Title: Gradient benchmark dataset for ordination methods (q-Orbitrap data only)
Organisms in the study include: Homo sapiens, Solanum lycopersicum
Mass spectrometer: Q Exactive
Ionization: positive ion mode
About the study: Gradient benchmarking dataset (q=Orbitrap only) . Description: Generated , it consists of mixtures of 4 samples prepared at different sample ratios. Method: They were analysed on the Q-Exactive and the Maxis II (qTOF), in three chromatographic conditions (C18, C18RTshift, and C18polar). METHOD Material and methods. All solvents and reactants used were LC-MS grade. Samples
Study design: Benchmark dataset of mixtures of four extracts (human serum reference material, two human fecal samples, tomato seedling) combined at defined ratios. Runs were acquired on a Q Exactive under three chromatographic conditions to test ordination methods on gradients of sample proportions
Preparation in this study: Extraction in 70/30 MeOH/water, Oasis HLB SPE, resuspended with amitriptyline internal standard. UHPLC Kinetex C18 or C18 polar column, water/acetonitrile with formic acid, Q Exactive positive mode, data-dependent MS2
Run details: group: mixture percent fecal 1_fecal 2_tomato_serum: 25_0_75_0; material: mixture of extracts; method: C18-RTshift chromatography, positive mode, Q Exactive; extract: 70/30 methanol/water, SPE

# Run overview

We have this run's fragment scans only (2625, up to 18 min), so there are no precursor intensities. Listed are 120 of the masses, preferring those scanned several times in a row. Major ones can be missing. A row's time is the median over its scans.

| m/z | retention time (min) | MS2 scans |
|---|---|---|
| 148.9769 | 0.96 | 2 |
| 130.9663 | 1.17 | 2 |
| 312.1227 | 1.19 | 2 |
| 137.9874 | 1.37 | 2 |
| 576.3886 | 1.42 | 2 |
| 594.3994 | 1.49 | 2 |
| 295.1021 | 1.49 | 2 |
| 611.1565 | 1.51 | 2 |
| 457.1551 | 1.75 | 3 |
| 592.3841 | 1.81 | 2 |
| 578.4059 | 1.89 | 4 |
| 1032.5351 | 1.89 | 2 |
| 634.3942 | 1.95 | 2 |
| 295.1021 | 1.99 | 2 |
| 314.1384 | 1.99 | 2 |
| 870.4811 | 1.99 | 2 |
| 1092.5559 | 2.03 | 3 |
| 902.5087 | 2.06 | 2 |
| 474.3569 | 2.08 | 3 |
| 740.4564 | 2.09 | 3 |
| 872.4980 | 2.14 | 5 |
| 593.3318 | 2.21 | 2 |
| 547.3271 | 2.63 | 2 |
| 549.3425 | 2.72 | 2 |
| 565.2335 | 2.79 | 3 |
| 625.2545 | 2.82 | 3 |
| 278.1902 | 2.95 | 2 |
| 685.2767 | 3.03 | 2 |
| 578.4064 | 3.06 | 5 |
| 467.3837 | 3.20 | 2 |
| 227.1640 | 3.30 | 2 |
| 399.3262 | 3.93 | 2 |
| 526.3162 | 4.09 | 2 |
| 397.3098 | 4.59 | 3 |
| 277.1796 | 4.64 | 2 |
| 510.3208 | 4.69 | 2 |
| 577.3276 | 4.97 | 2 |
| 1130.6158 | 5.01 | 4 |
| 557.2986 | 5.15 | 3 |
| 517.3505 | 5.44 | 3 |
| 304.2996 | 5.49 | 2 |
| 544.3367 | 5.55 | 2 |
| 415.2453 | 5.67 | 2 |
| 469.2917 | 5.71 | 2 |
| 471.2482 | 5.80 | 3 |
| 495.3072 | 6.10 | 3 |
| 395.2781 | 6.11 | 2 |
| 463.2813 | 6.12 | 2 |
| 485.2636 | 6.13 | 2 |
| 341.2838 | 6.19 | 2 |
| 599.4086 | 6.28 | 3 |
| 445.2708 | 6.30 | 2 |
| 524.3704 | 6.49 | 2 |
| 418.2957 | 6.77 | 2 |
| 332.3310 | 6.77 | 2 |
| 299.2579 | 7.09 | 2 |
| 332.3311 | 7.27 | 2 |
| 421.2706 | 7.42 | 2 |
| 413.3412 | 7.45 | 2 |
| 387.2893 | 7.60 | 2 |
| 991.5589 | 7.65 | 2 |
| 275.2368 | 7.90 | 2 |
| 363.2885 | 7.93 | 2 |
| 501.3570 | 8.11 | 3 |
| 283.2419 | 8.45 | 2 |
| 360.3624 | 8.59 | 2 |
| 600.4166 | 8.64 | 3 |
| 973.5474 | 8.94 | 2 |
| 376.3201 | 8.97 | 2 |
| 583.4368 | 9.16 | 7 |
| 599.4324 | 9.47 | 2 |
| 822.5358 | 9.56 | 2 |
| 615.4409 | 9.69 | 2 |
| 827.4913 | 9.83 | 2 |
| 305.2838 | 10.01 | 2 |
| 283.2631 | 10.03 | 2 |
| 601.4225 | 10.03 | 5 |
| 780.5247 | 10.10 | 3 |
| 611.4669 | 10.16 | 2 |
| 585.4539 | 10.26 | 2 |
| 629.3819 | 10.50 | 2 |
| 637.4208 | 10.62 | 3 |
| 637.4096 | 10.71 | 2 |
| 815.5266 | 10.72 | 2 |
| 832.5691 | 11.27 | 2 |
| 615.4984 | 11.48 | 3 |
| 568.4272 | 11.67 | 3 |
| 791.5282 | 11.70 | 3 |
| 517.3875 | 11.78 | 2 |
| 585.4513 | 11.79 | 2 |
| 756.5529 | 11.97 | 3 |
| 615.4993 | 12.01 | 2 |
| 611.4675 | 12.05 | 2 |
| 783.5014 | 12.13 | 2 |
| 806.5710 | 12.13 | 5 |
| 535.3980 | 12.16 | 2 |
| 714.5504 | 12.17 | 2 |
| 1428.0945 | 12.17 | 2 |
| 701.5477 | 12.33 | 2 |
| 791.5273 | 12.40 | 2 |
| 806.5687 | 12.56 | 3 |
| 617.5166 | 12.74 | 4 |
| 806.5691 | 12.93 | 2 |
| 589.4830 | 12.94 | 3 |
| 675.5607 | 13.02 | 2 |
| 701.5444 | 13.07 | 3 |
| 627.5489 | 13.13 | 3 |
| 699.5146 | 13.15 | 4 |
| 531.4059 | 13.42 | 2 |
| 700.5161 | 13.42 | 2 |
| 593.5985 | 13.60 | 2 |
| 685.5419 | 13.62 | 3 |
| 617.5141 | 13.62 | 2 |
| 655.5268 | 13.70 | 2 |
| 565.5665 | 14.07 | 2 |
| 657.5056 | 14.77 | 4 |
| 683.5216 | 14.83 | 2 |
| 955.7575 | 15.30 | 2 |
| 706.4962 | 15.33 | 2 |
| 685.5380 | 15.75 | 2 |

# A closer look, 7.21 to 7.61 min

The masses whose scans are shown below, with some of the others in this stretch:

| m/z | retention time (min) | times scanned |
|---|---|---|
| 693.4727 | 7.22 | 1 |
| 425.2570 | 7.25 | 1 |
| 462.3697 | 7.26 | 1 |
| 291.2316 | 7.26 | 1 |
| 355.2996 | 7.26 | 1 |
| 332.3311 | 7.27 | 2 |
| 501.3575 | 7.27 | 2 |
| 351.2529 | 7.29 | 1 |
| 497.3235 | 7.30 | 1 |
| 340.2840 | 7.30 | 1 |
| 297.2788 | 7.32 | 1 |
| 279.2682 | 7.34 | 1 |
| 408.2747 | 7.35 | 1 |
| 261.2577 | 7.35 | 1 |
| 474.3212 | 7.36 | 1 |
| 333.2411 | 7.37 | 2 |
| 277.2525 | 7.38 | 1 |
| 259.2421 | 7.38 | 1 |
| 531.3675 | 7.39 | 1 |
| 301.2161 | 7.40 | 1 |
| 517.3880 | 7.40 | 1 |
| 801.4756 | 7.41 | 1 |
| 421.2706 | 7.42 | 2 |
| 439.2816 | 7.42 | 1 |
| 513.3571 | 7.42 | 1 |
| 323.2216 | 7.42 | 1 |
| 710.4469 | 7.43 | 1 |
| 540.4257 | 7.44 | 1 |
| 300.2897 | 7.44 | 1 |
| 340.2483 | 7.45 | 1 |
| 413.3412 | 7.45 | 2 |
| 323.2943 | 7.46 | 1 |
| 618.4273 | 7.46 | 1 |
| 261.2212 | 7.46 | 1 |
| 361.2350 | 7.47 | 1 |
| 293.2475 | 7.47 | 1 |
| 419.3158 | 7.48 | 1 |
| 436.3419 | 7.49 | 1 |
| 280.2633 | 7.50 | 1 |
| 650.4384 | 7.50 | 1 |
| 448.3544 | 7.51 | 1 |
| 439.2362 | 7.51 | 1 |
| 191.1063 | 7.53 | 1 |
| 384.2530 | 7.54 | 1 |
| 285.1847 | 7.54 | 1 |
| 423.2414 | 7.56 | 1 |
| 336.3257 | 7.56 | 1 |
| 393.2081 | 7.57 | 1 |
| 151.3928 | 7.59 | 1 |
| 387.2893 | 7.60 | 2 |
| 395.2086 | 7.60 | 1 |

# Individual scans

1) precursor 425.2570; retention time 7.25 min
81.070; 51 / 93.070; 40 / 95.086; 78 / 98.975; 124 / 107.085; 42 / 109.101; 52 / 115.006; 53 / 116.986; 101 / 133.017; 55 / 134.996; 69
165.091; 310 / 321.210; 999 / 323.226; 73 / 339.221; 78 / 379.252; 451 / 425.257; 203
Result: Precursor loses CH2O2 to 379.252. Small ions: 109.101 C8H13+, 95.086 C7H11+, 81.070 C6H9+.

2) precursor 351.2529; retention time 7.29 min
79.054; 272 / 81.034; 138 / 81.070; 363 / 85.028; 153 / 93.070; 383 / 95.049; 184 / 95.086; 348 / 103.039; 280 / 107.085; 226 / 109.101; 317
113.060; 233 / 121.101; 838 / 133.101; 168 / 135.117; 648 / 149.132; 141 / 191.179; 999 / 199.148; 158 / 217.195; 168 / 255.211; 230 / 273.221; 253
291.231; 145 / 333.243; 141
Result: Ion C21H35O4+, likely [M+H]+ of C21H34O4; structure open. Confidence 0.78.
Annotated peaks:
  79.054: C6H7+
  81.034: C5H5O+
  81.070: C6H9+
  85.028: C4H5O2+
  93.070: C7H9+
  95.049: C6H7O+
  95.086: C7H11+
  103.039: C4H7O3+
  107.085: C8H11+
  109.101: C8H13+
  113.060: C6H9O2+
  149.132: C11H17+
  191.179: C14H23+
  217.195: C16H25+
  255.211: C19H27+
  273.221: C19H29O+ loss of C2H6O3
  291.231: C19H31O2+ loss of C2H4O2
  333.243: C21H33O3+ loss of H2O

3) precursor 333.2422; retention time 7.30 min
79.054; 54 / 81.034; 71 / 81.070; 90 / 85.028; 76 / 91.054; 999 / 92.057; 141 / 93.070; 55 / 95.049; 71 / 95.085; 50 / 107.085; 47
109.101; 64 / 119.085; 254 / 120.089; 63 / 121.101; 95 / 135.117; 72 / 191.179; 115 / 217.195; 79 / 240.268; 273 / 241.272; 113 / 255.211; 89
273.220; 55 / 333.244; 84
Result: Ion formula C21H33O3+; adduct and structure open. Confidence 1.00.
Annotated peaks:
  79.054: C6H7+
  81.034: C5H5O+
  81.070: C6H9+
  85.028: C4H5O2+
  91.054: C7H7+
  93.070: C7H9+
  95.049: C6H7O+
  95.085: C7H11+
  107.085: C8H11+
  109.101: C8H13+
  119.085: C9H11+
  191.179: C14H23+
  217.195: C16H25+
  255.211: C19H27+ loss of C2H6O3
  333.244: C21H33O3+ precursor

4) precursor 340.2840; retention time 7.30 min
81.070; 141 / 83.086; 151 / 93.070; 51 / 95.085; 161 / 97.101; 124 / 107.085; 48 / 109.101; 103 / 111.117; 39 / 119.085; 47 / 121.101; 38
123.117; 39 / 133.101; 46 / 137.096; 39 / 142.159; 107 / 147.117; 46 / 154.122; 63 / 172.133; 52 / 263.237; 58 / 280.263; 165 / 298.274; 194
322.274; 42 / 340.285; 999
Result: Ion formula C20H38NO3+; adduct and structure open. Confidence 1.00.
Annotated peaks:
  81.070: C6H9+
  83.086: C6H11+
  93.070: C7H9+
  95.085: C7H11+
  97.101: C7H13+
  107.085: C8H11+
  109.101: C8H13+
  111.117: C8H15+
  119.085: C9H11+
  137.096: C9H13O+
  142.159: C9H20N+
  154.122: C9H16NO+
  172.133: C9H18NO2+
  263.237: C18H31O+ loss of C2H7NO2
  280.263: C18H34NO+ loss of C2H4O2
  298.274: C18H36NO2+ loss of C2H2O
  322.274: C20H36NO2+ loss of H2O
  340.285: C20H38NO3+ precursor

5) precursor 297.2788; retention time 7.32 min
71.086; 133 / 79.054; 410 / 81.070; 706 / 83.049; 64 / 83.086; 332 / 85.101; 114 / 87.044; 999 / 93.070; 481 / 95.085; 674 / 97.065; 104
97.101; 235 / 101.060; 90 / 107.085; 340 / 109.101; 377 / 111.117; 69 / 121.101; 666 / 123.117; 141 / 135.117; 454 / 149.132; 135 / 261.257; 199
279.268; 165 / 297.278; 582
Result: Ion C19H37O2+, likely [M+H]+ of C19H36O2; structure open. Confidence 0.78.
Annotated peaks:
  71.086: C5H11+
  79.054: C6H7+
  81.070: C6H9+
  83.049: C5H7O+
  83.086: C6H11+
  85.101: C6H13+
  87.044: C4H7O2+
  93.070: C7H9+
  95.085: C7H11+
  97.065: C6H9O+
  97.101: C7H13+
  101.060: C5H9O2+
  107.085: C8H11+
  109.101: C8H13+
  111.117: C8H15+
  149.132: C11H17+
  261.257: C19H33+ loss of 2 H2O
  279.268: C19H35O+ loss of H2O
  297.278: C19H37O2+ precursor

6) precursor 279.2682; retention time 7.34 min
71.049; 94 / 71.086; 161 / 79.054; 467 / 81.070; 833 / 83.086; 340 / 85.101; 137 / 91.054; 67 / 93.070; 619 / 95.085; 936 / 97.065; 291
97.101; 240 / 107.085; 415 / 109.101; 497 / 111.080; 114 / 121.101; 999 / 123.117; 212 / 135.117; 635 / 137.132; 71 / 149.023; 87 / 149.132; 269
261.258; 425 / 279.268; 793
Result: Comes out with scan 5, and the two masses fit one molecule, C19H36O2, as [M+H]+ there and [M+H-H2O]+ here. So this ion is probably C19H35O+.
Annotated peaks:
  71.049: C4H7O+
  71.086: C5H11+
  79.054: C6H7+
  81.070: C6H9+
  83.086: C6H11+
  85.101: C6H13+
  91.054: C7H7+
  93.070: C7H9+
  95.085: C7H11+
  97.065: C6H9O+
  97.101: C7H13+
  107.085: C8H11+
  109.101: C8H13+
  111.080: C7H11O+
  137.132: C10H17+
  149.132: C11H17+
  261.258: C19H33+ loss of H2O
  279.268: C19H35O+ precursor

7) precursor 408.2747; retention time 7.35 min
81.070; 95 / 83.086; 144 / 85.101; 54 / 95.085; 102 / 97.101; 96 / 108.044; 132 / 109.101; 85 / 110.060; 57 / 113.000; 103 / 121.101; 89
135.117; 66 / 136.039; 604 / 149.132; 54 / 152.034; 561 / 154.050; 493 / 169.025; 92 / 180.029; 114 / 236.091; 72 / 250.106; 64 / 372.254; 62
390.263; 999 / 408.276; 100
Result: Ion formula C23H38NO5+; adduct and structure open. Confidence 1.00. Class: Benzene and substituted derivatives.
Annotated peaks:
  81.070: C6H9+
  83.086: C6H11+
  85.101: C6H13+
  95.085: C7H11+
  97.101: C7H13+
  108.044: C6H6NO+
  109.101: C8H13+
  110.060: C6H8NO+
  136.039: C7H6NO2+
  149.132: C11H17+
  152.034: C7H6NO3+
  154.050: C7H8NO3+
  180.029: C8H6NO4+
  236.091: C12H14NO4+
  250.106: C13H16NO4+
  372.254: C23H34NO3+ loss of 2 H2O
  390.263: C23H36NO4+ loss of H2O
  408.276: C23H38NO5+ precursor

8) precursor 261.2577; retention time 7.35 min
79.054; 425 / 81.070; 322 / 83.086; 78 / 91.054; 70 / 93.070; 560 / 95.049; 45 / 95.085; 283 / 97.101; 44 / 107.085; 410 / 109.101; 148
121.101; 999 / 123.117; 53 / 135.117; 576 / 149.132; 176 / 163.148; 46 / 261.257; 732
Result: Comes out with scan 5, and the two masses fit one molecule, C19H36O2, as [M+H]+ there and [M+H-2H2O]+ here. So this ion is probably C19H33+.
Annotated peaks:
  79.054: C6H7+
  81.070: C6H9+
  83.086: C6H11+
  91.054: C7H7+
  93.070: C7H9+
  95.085: C7H11+
  97.101: C7H13+
  107.085: C8H11+
  109.101: C8H13+
  149.132: C11H17+
  163.148: C12H19+ loss of C7H14
  261.257: C19H33+ precursor

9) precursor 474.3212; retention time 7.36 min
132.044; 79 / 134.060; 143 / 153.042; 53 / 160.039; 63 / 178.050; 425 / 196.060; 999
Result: Level 4: C28H44NO5+.
Annotated peaks:
  132.044: C8H6NO+
  134.060: C8H8NO+
  160.039: C9H6NO2+
  178.050: C9H8NO3+
  196.060: C9H10NO4+

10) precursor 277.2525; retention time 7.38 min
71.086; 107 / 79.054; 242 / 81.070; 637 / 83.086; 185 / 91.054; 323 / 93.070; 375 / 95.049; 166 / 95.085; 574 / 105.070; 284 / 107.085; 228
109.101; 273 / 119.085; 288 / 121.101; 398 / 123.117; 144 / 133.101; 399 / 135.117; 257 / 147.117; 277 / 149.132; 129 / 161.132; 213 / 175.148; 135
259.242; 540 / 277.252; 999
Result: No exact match. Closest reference: FA 18:2 ([M+H-H2O]+ 263.2369), shifted by +14.0157 (+CH2). Ion formula C19H33O+. Suggests one more CH2 (methylated form or homolog). The link is tentative.
Annotated peaks:
  79.054: C6H7+
  81.070: C6H9+
  83.086: C6H11+
  91.054: C7H7+
  93.070: C7H9+
  95.085: C7H11+
  105.070: C8H9+
  107.085: C8H11+
  109.101: C8H13+
  119.085: C9H11+
  149.132: C11H17+
  161.132: C12H17+
  175.148: C13H19+
  259.242: C19H31+ loss of H2O
  277.252: C19H33O+ precursor

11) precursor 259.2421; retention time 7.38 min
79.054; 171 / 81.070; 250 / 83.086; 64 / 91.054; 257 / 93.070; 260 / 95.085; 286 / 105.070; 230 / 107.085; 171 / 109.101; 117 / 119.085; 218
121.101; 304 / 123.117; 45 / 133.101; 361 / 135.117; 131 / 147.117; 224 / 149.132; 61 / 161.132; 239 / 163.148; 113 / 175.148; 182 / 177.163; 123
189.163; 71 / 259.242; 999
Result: Ion formula C19H31+; adduct and structure open. Confidence 1.00.
Annotated peaks:
  79.054: C6H7+
  81.070: C6H9+
  83.086: C6H11+
  91.054: C7H7+
  93.070: C7H9+
  95.085: C7H11+
  105.070: C8H9+
  107.085: C8H11+
  109.101: C8H13+
  119.085: C9H11+
  149.132: C11H17+
  161.132: C12H17+ loss of C7H14
  163.148: C12H19+ loss of C7H12
  175.148: C13H19+ loss of C6H12
  177.163: C13H21+ loss of C6H10
  189.163: C14H21+ loss of C5H10
  259.242: C19H31+ precursor

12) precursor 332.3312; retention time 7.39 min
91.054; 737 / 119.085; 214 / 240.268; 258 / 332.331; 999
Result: Ion formula C23H42N+; adduct and structure open. Confidence 1.00. Class: Benzene and substituted derivatives.
Annotated peaks:
  91.054: C7H7+
  119.085: C9H11+
  240.268: C16H34N+ loss of C7H8
  332.331: C23H42N+ precursor

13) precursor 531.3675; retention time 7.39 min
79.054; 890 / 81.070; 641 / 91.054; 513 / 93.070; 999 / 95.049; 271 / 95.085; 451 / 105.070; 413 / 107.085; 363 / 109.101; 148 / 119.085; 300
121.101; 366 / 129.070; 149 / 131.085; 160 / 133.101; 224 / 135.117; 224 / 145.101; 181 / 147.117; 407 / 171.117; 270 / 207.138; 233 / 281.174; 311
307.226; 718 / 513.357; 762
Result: Ion formula C32H51O6+; adduct and structure open. Confidence 0.94.
Annotated peaks:
  79.054: C6H7+
  81.070: C6H9+
  91.054: C7H7+
  93.070: C7H9+
  95.049: C6H7O+
  95.085: C7H11+
  105.070: C8H9+
  107.085: C8H11+
  109.101: C8H13+
  119.085: C9H11+
  129.070: C10H9+
  131.085: C10H11+
  145.101: C11H13+
  171.117: C13H15+
  207.138: C13H19O2+
  281.174: C16H25O4+
  307.226: C19H31O3+
  513.357: C32H49O5+ loss of H2O

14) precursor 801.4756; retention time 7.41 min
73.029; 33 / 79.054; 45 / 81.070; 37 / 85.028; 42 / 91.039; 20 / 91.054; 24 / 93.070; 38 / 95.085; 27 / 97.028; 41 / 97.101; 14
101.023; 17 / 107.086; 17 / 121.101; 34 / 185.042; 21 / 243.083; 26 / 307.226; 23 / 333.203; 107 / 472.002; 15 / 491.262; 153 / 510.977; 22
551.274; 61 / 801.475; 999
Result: Ion C43H70NaO12+, likely [M+Na]+ of C43H70O12; structure open. Confidence 0.72.
Annotated peaks:
  73.029: C3H5O2+
  79.054: C6H7+
  81.070: C6H9+
  85.028: C4H5O2+
  91.039: C3H7O3+
  91.054: C7H7+
  93.070: C7H9+
  95.085: C7H11+
  97.028: C5H5O2+
  97.101: C7H13+
  101.023: C4H5O3+
  107.086: C8H11+
  185.042: C6H10NaO5+
  243.083: C9H16NaO6+
  307.226: C19H31O3+
  333.203: C18H30NaO4+
  491.262: C25H40NaO8+
  801.475: C43H70NaO12+ precursor

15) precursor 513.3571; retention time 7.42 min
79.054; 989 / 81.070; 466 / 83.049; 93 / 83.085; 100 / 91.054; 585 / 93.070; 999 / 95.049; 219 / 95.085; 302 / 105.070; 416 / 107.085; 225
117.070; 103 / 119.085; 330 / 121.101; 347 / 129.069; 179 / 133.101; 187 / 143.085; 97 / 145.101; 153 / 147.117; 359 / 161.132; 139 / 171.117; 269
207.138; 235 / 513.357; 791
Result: Ion formula C32H49O5+; adduct and structure open. Confidence 0.99.
Annotated peaks:
  79.054: C6H7+
  81.070: C6H9+
  83.049: C5H7O+
  83.085: C6H11+
  91.054: C7H7+
  93.070: C7H9+
  95.049: C6H7O+
  95.085: C7H11+
  105.070: C8H9+
  107.085: C8H11+
  117.070: C9H9+
  119.085: C9H11+
  129.069: C10H9+
  143.085: C11H11+
  145.101: C11H13+
  161.132: C12H17+
  171.117: C13H15+
  207.138: C13H19O2+
  513.357: C32H49O5+ precursor

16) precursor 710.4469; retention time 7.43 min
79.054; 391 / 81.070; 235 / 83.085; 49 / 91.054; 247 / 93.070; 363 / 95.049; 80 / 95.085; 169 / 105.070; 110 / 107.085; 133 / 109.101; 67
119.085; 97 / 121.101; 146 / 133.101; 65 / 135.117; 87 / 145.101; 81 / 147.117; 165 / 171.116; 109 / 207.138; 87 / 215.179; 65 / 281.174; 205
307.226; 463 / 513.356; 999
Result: Ion C38H64NO11+, likely [M+NH4]+ of C38H60O11; structure open. Confidence 0.75.
Annotated peaks:
  79.054: C6H7+
  81.070: C6H9+
  83.085: C6H11+
  91.054: C7H7+
  93.070: C7H9+
  95.049: C6H7O+
  95.085: C7H11+
  105.070: C8H9+
  107.085: C8H11+
  109.101: C8H13+
  119.085: C9H11+
  145.101: C11H13+
  171.116: C13H15+
  207.138: C13H19O2+
  215.179: C16H23+
  281.174: C16H25O4+
  307.226: C19H31O3+
  513.356: C32H49O5+

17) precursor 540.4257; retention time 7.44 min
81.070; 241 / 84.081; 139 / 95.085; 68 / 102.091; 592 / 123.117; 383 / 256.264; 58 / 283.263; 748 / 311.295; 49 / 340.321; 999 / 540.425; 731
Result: Ion formula C31H58NO6+; adduct and structure open. Confidence 0.99. Class: Fatty Acyls.
Annotated peaks:
  81.070: C6H9+
  84.081: C5H10N+
  95.085: C7H11+
  102.091: C5H12NO+
  256.264: C16H34NO+
  283.263: C18H35O2+
  311.295: C20H39O2+
  340.321: C21H42NO2+
  540.425: C31H58NO6+ precursor

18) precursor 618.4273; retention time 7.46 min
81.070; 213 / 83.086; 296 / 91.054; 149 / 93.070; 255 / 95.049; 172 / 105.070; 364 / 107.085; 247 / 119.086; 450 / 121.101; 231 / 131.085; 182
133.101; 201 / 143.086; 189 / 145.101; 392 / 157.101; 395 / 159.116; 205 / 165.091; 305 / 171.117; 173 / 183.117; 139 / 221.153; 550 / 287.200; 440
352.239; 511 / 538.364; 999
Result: Small ions: 171.117 C13H15+, 165.091 C10H13O2+, 159.116 C12H15+, 157.101 C12H13+, 145.101 C11H13+, 143.086 C11H11+, 131.085 C10H11+, 119.086 C9H11+, 107.085 C8H11+, 105.070 C8H9+, 95.049 C6H7O+, 93.070 C7H9+, 91.054 C7H7+, 83.086 C6H11+, 81.070 C6H9+. Ranked ion formulas (unconfirmed): C36H61NO5P+, score 0.24.

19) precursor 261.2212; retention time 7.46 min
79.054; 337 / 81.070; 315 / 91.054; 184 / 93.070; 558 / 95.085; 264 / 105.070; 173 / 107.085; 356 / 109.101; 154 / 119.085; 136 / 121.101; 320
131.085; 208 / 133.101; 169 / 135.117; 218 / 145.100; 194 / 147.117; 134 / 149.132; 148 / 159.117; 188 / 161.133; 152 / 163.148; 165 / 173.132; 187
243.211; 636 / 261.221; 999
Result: Tentatively the lipid FA 18:3 (C18H30O2, [M+H-H2O]+). Confidence 0.54.
Annotated peaks:
  79.054: C6H7+
  81.070: C6H9+
  91.054: C7H7+
  93.070: C7H9+
  95.085: C7H11+
  105.070: C8H9+
  107.085: C8H11+
  109.101: C8H13+
  119.085: C9H11+
  131.085: C10H11+
  145.100: C11H13+
  149.132: C11H17+
  159.117: C12H15+
  161.133: C12H17+
  163.148: C12H19+ loss of C6H10O
  173.132: C13H17+ loss of C5H12O
  243.211: C18H27+ loss of H2O
  261.221: C18H29O+ precursor

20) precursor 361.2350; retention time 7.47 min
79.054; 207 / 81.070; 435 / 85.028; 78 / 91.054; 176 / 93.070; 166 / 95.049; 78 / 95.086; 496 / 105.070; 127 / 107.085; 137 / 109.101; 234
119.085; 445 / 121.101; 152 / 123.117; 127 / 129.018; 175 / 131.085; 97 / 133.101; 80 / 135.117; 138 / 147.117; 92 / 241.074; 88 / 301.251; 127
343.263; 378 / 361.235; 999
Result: Ion formula C20H34NaO4+; adduct and structure open. This ion alone may not settle the call. Confidence 0.96.
Annotated peaks:
  79.054: C6H7+
  81.070: C6H9+
  85.028: C4H5O2+
  91.054: C7H7+
  93.070: C7H9+
  95.049: C6H7O+
  95.086: C7H11+
  105.070: C8H9+
  107.085: C8H11+
  109.101: C8H13+
  119.085: C9H11+
  129.018: C5H5O4+
  131.085: C10H11+
  361.235: C20H34NaO4+ precursor

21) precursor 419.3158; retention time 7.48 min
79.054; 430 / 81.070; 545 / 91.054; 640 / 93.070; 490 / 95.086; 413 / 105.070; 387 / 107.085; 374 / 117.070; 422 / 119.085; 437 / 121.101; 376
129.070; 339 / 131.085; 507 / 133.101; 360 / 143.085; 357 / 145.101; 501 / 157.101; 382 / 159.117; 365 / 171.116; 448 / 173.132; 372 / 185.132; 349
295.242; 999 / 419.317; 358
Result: Ion C26H43O4+, likely [M+H]+ of C26H42O4; structure open. Confidence 0.78. Class: Glycerolipids.
Candidates for C26H42O4 [M+H]+, with the chance of each:
  CCC=CCC=CCC=CCC=CCC=CCC=CCC(COCC(O)CO)OC (0.51)
  other (0.49)
Annotated peaks:
  79.054: C6H7+
  81.070: C6H9+
  91.054: C7H7+
  93.070: C7H9+
  95.086: C7H11+
  105.070: C8H9+
  107.085: C8H11+
  117.070: C9H9+
  119.085: C9H11+
  129.070: C10H9+
  131.085: C10H11+
  143.085: C11H11+
  145.101: C11H13+
  157.101: C12H13+
  159.117: C12H15+
  171.116: C13H15+
  173.132: C13H17+
  185.132: C14H17+
  419.317: C26H43O4+ precursor

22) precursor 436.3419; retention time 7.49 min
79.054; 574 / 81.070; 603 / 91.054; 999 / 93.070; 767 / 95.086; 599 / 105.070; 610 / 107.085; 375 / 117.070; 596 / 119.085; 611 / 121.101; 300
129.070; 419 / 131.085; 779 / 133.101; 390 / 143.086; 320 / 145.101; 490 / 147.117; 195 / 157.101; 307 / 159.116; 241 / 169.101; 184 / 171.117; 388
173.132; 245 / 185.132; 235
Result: Appears at about the same time as scan 21, and the two masses fit one molecule, C26H42O4, as [M+H]+ there and [M+NH4]+ here. The ion is then C26H46NO4+.
Annotated peaks:
  79.054: C6H7+
  81.070: C6H9+
  91.054: C7H7+
  93.070: C7H9+
  95.086: C7H11+
  105.070: C8H9+
  107.085: C8H11+
  117.070: C9H9+
  119.085: C9H11+
  129.070: C10H9+
  131.085: C10H11+
  143.086: C11H11+
  145.101: C11H13+
  157.101: C12H13+
  159.116: C12H15+
  169.101: C13H13+
  171.117: C13H15+
  173.132: C13H17+
  185.132: C14H17+

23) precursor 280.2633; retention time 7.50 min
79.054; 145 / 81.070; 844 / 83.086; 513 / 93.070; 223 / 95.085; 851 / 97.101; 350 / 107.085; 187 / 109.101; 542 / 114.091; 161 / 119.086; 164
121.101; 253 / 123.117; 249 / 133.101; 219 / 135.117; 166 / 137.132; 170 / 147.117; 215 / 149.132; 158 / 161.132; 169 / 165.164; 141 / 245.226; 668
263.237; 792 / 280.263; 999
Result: Ion formula C18H34NO+; adduct and structure open. Confidence 0.99. Class: Fatty Acyls.
Annotated peaks:
  79.054: C6H7+
  81.070: C6H9+
  83.086: C6H11+
  93.070: C7H9+
  95.085: C7H11+
  97.101: C7H13+
  107.085: C8H11+
  109.101: C8H13+
  114.091: C6H12NO+
  119.086: C9H11+
  137.132: C10H17+
  149.132: C11H17+
  165.164: C12H21+
  245.226: C18H29+ loss of H2O + NH3
  263.237: C18H31O+ loss of NH3
  280.263: C18H34NO+ precursor

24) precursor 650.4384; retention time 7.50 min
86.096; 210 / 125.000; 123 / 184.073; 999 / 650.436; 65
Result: Lipid PC 25:1;O (C33H65NO9P, [M]+); chains and positions are not fixed. Confidence 0.99.
Annotated peaks:
  86.096: C5H12N+
  125.000: C2H6O4P+
  184.073: C5H15NO4P+
  650.436: C33H65NO9P+ precursor

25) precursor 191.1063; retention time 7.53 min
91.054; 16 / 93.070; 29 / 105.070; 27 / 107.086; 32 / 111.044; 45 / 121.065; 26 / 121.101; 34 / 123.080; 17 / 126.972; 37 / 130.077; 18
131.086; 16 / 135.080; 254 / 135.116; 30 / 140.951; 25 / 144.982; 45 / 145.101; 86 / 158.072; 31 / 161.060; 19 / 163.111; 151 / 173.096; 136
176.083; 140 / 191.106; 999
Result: Ion formula C12H15O2+; adduct and structure open. Confidence 1.00.
Annotated peaks:
  91.054: C7H7+
  93.070: C7H9+ loss of C5H6O2
  105.070: C8H9+ loss of C4H6O2
  107.086: C8H11+ loss of C4H4O2
  111.044: C6H7O2+ loss of C6H8
  121.065: C8H9O+ loss of C4H6O
  123.080: C8H11O+ loss of C4H4O
  131.086: C10H11+ loss of C2H4O2
  135.080: C9H11O+ loss of C3H4O
  145.101: C11H13+ loss of CH2O2
  158.072: C11H10O+•
  161.060: C10H9O2+ loss of C2H6
  163.111: C11H15O+ loss of CO
  173.096: C12H13O+ loss of H2O
  176.083: C11H12O2+•
  191.106: C12H15O2+ precursor

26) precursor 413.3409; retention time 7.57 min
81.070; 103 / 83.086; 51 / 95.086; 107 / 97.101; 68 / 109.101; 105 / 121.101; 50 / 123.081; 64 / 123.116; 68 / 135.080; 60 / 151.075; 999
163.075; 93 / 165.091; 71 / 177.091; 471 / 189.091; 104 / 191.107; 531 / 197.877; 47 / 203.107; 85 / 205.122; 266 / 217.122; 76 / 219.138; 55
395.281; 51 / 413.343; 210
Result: Ion formula C28H45O2+; adduct and structure open. Confidence 0.99.
Annotated peaks:
  81.070: C6H9+
  83.086: C6H11+
  95.086: C7H11+
  97.101: C7H13+
  109.101: C8H13+
  123.081: C8H11O+
  135.080: C9H11O+
  151.075: C9H11O2+
  163.075: C10H11O2+
  165.091: C10H13O2+
  177.091: C11H13O2+
  189.091: C12H13O2+
  191.107: C12H15O2+
  203.107: C13H15O2+
  205.122: C13H17O2+
  217.122: C14H17O2+
  219.138: C14H19O2+
  413.343: C28H45O2+ precursor

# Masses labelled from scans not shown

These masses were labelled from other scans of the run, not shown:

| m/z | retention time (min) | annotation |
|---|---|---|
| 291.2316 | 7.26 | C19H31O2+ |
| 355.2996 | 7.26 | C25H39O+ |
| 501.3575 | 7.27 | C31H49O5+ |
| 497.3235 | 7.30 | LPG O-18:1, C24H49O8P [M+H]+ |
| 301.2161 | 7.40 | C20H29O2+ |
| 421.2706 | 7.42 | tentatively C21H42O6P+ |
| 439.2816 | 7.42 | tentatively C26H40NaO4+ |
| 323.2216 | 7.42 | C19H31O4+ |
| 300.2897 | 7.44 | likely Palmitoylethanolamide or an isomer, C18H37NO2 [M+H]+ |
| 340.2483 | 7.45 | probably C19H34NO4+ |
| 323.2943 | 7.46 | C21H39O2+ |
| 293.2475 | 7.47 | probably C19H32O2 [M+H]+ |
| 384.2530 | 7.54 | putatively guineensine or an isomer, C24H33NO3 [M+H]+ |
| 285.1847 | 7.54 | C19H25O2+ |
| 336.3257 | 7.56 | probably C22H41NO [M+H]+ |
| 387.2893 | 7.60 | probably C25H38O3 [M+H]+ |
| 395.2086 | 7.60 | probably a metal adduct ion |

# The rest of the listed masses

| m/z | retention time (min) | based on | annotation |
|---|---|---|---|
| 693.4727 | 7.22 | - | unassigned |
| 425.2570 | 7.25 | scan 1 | unassigned |
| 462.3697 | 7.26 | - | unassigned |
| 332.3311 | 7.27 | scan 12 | C23H42N+ |
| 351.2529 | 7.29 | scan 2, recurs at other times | probably C21H34O4 [M+H]+ (perhaps background, or a peak's tail) |
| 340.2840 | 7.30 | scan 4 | C20H38NO3+ |
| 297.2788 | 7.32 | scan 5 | probably C19H36O2 [M+H]+ |
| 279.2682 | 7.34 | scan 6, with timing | probably [M+H-H2O]+ of the molecule that gives 297.2788 (C19H36O2) |
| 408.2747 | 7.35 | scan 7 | C23H38NO5+ |
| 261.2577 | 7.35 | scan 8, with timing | probably [M+H-2H2O]+ of the molecule that gives 297.2788 (C19H36O2) |
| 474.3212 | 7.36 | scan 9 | C28H44NO5+ |
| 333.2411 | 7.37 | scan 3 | C21H33O3+ |
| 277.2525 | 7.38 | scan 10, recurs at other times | C19H33O+ (perhaps background, or a peak's tail) |
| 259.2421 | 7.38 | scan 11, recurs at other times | C19H31+ (perhaps background, or a peak's tail) |
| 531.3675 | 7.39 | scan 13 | C32H51O6+ |
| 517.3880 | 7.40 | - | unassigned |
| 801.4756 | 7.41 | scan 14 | probably C43H70O12 [M+Na]+ |
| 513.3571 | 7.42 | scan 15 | C32H49O5+ |
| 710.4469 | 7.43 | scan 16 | probably C38H60O11 [M+NH4]+ |
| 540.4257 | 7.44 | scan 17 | C31H58NO6+ |
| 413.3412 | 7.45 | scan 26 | C28H45O2+ |
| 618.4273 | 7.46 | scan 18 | unassigned |
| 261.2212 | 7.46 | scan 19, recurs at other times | tentatively FA 18:3, C18H30O2 [M+H-H2O]+ (perhaps background, or a peak's tail) |
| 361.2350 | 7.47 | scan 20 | probably C20H34NaO4+ |
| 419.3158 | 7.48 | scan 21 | probably C26H42O4 [M+H]+ |
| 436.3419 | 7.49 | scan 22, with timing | probably [M+NH4]+ of the molecule that gives 419.3158 (C26H42O4) |
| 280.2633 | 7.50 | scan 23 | C18H34NO+ |
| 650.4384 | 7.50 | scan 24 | PC 25:1;O, C33H65NO9P [M]+ |
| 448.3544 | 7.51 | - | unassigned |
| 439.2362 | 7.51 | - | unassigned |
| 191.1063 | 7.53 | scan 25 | C12H15O2+ |
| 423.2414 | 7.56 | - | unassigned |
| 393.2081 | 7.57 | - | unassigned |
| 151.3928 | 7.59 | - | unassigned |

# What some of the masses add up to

- At 7.32 min, 3 masses probably come from one molecule, C19H36O2: 297.2788 [M+H]+, 279.2682 [M+H-H2O]+ and 261.2577 [M+H-2H2O]+.
- At 7.48 min, 2 masses probably come from one molecule, C26H42O4: 419.3158 [M+H]+ and 436.3419 [M+NH4]+.